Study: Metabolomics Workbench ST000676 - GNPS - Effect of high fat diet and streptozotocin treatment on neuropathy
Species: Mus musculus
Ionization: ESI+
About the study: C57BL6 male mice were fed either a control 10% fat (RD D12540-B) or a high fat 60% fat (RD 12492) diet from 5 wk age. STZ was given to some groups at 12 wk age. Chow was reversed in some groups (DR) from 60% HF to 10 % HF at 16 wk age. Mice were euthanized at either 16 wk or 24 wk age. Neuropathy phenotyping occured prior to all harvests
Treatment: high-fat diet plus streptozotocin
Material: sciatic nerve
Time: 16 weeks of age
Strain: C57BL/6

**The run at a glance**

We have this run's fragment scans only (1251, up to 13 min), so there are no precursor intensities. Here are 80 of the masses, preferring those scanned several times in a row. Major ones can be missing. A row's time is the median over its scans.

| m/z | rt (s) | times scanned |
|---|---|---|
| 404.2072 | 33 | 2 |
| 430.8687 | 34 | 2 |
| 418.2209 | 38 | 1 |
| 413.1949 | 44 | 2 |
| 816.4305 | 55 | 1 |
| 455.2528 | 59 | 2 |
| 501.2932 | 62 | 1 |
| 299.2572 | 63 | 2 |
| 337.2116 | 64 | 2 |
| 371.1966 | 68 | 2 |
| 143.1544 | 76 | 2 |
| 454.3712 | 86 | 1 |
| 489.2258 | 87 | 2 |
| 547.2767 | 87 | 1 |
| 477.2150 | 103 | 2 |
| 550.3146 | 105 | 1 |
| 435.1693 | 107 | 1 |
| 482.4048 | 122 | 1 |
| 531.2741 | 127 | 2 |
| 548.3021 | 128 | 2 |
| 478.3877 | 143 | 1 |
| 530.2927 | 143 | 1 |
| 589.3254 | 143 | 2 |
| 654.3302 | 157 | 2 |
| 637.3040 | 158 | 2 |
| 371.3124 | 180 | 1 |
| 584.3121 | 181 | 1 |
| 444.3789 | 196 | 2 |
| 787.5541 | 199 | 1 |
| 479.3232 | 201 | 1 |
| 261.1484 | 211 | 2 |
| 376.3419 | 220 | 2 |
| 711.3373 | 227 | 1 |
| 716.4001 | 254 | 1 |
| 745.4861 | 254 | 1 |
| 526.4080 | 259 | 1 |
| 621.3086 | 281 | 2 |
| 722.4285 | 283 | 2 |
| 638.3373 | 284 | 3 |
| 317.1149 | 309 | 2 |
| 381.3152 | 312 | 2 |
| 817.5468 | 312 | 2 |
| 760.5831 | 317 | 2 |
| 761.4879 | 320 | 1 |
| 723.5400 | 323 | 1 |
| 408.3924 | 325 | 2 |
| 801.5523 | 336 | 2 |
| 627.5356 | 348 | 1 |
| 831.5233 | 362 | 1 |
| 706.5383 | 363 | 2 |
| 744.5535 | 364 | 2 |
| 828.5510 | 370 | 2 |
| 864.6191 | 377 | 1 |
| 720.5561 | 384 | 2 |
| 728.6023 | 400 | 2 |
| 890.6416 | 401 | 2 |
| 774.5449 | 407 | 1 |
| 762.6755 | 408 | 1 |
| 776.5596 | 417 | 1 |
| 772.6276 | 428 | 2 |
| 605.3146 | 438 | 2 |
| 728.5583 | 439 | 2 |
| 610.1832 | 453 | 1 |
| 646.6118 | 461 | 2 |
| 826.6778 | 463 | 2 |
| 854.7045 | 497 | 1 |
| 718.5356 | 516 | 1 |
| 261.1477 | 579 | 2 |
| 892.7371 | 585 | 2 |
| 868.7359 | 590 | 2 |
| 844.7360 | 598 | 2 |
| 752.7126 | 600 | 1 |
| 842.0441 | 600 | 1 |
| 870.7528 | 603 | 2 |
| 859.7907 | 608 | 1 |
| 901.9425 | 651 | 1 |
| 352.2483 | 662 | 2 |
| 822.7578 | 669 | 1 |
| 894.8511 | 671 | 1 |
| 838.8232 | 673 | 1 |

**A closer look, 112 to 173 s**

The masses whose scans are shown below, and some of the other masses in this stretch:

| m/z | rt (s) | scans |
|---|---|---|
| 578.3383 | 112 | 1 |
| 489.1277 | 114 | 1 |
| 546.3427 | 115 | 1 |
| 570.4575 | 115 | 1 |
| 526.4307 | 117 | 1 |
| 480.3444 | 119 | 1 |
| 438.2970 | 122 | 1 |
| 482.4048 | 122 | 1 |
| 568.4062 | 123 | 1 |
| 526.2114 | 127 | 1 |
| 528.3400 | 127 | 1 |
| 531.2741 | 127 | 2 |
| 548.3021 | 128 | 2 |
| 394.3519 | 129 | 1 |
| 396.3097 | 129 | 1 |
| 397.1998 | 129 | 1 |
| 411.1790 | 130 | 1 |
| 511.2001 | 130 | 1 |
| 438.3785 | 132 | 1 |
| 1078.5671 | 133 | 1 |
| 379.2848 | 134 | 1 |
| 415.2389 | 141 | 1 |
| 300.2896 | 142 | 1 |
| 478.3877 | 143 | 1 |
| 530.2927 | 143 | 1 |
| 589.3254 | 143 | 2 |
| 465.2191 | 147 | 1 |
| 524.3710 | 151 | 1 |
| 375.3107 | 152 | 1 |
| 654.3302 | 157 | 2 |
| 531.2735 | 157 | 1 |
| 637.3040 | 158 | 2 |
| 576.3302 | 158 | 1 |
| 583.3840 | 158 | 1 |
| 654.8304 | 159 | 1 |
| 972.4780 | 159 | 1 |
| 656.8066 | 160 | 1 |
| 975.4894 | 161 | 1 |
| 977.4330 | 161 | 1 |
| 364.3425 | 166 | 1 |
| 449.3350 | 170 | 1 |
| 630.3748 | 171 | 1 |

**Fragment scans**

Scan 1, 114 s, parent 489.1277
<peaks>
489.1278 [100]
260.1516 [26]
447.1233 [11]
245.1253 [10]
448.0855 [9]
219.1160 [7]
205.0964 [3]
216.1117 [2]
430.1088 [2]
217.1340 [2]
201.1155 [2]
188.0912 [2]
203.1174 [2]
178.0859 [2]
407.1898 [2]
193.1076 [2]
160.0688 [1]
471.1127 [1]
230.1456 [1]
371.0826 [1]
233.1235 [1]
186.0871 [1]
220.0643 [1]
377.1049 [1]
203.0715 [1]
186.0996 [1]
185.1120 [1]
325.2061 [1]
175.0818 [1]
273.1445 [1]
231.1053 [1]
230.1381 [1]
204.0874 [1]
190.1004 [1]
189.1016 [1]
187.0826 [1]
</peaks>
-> [M+H]+ of C21H21ClN6O6, probably C=CCN(CC=C)c1cc(NC(C)=O)c(N=Nc2c(Cl)cc([N+](=O)[O-])cc2[N+](=O)[O-])cc1OC.
Possible structures for C21H21ClN6O6 [M+H]+ (probability):
  C=CCN(CC=C)c1cc(NC(C)=O)c(N=Nc2c(Cl)cc([N+](=O)[O-])cc2[N+](=O)[O-])cc1OC: 0.73
  none of these: 0.27

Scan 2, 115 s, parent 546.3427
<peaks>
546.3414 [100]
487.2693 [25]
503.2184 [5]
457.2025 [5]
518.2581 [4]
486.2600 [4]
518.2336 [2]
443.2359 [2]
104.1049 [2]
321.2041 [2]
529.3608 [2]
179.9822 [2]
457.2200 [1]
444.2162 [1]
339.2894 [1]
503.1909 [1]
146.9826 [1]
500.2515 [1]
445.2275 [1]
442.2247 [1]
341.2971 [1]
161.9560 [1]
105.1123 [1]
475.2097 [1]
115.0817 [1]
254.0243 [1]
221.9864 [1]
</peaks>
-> Precursor loses C3H9N to 487.2693. Ion formula probably C26H52NNaO7P+. What was isolated is the M+2 isotope of that ion.

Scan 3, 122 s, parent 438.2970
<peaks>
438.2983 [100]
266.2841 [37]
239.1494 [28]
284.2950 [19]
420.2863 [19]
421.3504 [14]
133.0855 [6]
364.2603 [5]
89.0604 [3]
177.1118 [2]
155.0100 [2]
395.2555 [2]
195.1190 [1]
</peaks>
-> Ion formula probably C21H45NO6P+.

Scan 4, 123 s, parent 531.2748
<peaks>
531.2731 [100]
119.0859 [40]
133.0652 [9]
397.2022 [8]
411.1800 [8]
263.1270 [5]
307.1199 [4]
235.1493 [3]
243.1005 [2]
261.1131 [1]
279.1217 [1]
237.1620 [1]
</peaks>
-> Ion formula probably C33H39O6+. Another ion of the same compound would help confirm this.

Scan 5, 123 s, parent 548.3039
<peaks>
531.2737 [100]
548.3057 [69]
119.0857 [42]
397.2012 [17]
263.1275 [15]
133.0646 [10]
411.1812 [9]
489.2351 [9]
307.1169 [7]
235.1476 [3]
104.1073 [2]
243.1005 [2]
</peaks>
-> Small ions: 119.0857 C9H11+. Formula candidates: C30H46NO6S+, score 0.20. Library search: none.

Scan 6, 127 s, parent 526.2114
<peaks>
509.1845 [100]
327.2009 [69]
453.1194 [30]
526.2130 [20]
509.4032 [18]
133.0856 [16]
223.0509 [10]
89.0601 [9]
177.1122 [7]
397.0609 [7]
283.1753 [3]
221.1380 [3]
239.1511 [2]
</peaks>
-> Precursor loses NH3 to 509.1845. Small ions: 89.0601 C4H9O2+. No formula scored well. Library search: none.

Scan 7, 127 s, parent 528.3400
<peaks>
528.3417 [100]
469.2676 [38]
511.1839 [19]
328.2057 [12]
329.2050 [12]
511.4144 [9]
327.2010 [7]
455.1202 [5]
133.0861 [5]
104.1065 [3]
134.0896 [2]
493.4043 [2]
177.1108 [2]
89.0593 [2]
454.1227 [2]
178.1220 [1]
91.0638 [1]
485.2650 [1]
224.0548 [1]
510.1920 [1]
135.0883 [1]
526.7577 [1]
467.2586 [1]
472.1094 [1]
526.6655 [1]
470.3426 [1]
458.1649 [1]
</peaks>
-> Precursor loses C3H9N to 469.2676. Ion formula probably C26H52NNaO6P+. A better scan would help confirm this.

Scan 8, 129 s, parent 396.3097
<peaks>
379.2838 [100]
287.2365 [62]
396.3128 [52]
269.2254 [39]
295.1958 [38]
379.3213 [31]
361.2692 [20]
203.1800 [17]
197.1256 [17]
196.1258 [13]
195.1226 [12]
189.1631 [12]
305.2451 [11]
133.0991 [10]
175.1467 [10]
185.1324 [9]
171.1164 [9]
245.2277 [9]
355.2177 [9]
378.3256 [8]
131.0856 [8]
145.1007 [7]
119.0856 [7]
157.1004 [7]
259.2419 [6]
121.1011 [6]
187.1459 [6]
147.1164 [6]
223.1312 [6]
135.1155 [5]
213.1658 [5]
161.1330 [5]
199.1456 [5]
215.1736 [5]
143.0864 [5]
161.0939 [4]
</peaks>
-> Precursor loses NH3 to 379.2838, C3H9NO2 to 305.2451. Tentatively the lipid MG 20:4 (C23H38O4, [M+NH4]+).

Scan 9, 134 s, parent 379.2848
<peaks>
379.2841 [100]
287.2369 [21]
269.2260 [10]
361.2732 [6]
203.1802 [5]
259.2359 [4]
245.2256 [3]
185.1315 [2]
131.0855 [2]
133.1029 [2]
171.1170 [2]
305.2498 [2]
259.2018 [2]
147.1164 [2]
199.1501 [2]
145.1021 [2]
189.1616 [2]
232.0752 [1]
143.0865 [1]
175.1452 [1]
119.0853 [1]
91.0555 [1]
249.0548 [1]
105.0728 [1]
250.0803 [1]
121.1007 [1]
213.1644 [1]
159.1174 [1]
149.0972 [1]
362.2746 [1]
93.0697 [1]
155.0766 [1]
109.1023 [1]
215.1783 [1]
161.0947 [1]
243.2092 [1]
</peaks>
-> Elutes with scan 8, and together they fit one molecule, C23H38O4, as [M+NH4]+ there and [M+H]+ here. So this ion is probably C23H39O4+.

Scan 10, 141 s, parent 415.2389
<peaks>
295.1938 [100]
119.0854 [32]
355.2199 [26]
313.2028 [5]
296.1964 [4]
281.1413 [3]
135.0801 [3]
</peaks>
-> Precursor loses C2H4O2 to 355.2199. Small ions: 119.0854 C9H11+. No formula scored well. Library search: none.

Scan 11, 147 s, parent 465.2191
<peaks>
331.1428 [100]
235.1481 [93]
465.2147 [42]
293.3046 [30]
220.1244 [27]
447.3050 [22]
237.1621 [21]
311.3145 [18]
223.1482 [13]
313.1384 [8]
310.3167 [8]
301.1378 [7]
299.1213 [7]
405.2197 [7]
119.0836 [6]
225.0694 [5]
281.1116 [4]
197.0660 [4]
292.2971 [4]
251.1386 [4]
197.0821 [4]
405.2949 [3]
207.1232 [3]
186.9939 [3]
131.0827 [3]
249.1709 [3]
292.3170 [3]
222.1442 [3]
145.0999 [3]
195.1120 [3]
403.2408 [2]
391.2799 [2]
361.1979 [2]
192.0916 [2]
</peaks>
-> Formula candidates: C27H33N2O3S+, score 0.16. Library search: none.

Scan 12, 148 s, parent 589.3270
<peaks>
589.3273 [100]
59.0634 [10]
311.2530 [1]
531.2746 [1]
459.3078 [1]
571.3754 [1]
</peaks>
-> Ion formula probably C35H45N2O6+. Another ion of the same compound would help confirm this.

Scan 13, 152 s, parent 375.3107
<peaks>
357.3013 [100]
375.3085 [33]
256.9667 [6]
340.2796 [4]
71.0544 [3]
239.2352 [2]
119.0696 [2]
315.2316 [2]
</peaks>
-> Ion C21H43O5+, likely [M+H]+ of C21H42O5; structure open.
Possible structures for C21H42O5 [M+H]+ (probability):
  [3-hydroxy-2,2-bis(hydroxymethyl)propyl] hexadecanoate, CCCCCCCCCCCCCCCC(=O)OCC(CO)(CO)CO: 0.20
  none of these: 0.80

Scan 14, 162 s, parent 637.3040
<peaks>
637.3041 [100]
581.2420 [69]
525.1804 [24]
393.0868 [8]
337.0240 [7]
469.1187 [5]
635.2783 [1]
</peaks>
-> Precursor loses C4H8 to 581.2420. Ion formula probably C33H51O8P2+. Another ion of the same compound would help confirm this.

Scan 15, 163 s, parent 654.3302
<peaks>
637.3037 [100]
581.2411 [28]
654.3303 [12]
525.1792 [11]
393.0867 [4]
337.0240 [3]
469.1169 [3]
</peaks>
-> Precursor loses NH3 to 637.3037. Tentatively CC(C)(C)c1ccc(OP2(=O)OCC3(CO2)COP(=O)(Oc2ccc(C(C)(C)C)cc2C(C)(C)C)OC3)c(C(C)(C)C)c1 (C33H50O8P2, [M+NH4]+).
Possible structures for C33H50O8P2 [M+NH4]+ (probability):
  CC(C)(C)c1ccc(OP2(=O)OCC3(CO2)COP(=O)(Oc2ccc(C(C)(C)C)cc2C(C)(C)C)OC3)c(C(C)(C)C)c1: 0.63
  none of these: 0.37

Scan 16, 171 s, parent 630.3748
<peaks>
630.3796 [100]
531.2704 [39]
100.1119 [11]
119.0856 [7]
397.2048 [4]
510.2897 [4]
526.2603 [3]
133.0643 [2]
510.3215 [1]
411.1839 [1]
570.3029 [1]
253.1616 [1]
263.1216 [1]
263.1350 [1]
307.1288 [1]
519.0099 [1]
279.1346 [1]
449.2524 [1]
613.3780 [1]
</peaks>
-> Small ions: 119.0856 C9H11+, 100.1119 C6H14N+. No formula scored well. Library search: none.

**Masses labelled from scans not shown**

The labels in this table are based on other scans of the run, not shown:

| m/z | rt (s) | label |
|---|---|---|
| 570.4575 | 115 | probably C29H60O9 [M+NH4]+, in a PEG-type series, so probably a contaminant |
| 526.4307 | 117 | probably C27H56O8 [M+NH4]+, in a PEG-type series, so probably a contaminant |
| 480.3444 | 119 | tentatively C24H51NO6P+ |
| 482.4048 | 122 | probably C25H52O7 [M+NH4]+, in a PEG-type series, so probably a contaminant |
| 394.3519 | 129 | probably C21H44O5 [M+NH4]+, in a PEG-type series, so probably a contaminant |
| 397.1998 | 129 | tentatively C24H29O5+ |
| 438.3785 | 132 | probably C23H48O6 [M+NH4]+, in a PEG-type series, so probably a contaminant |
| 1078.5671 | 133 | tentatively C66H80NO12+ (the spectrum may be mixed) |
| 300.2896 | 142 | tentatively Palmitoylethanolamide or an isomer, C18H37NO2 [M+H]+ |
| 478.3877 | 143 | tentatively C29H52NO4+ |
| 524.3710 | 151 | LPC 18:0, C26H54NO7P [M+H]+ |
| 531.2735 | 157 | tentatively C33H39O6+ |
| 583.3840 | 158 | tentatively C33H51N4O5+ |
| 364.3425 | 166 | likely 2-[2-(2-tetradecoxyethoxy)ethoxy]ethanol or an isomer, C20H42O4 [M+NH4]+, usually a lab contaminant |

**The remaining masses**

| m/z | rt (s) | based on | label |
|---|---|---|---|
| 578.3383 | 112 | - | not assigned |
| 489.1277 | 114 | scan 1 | likely C=CCN(CC=C)c1cc(NC(C)=O)c(N=Nc2c(Cl)cc([N+](=O)[O-])cc2[N+](=O)[O-])cc1OC, C21H21ClN6O6 [M+H]+, usually a lab contaminant |
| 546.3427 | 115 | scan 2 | perhaps an isotope peak of C26H52NNaO7P+ |
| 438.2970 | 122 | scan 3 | tentatively C21H45NO6P+ |
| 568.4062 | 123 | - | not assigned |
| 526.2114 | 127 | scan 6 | not assigned |
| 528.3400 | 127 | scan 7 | tentatively C26H52NNaO6P+ |
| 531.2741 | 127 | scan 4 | tentatively C33H39O6+ |
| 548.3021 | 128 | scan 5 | not assigned |
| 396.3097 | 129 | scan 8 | tentatively MG 20:4, C23H38O4 [M+NH4]+ |
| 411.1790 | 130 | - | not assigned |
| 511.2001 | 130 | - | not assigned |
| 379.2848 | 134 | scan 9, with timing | probably [M+H]+ of the molecule that gives 396.3097 (tentatively MG 20:4) |
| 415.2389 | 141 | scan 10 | not assigned |
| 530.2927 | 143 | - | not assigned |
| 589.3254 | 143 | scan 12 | tentatively C35H45N2O6+ |
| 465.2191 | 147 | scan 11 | not assigned |
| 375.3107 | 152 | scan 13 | probably C21H42O5 [M+H]+ |
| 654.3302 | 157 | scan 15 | tentatively CC(C)(C)c1ccc(OP2(=O)OCC3(CO2)COP(=O)(Oc2ccc(C(C)(C)C)cc2C(C)(C)C)OC3)c(C(C)(C)C)c1, C33H50O8P2 [M+NH4]+, usually a lab contaminant |
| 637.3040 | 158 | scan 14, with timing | probably [M+H]+ of the molecule that gives 654.3302 (C33H50O8P2), usually a lab contaminant |
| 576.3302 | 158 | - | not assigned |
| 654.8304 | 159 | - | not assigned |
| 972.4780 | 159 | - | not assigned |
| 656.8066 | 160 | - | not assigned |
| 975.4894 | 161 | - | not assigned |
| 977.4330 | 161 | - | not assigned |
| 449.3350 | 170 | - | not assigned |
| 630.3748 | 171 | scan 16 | not assigned |

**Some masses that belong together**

- At 129 s, 2 masses probably come from one molecule, tentatively MG 20:4 (C23H38O4): 396.3097 [M+NH4]+ and 379.2848 [M+H]+.
- At 157 s, 2 masses probably come from one molecule, tentatively CC(C)(C)c1ccc(OP2(=O)OCC3(CO2)COP(=O)(Oc2ccc(C(C)(C)C)cc2C(C)(C)C)OC3)c(C(C)(C)C)c1 (C33H50O8P2), usually a lab contaminant: 654.3302 [M+NH4]+ and 637.3040 [M+H]+.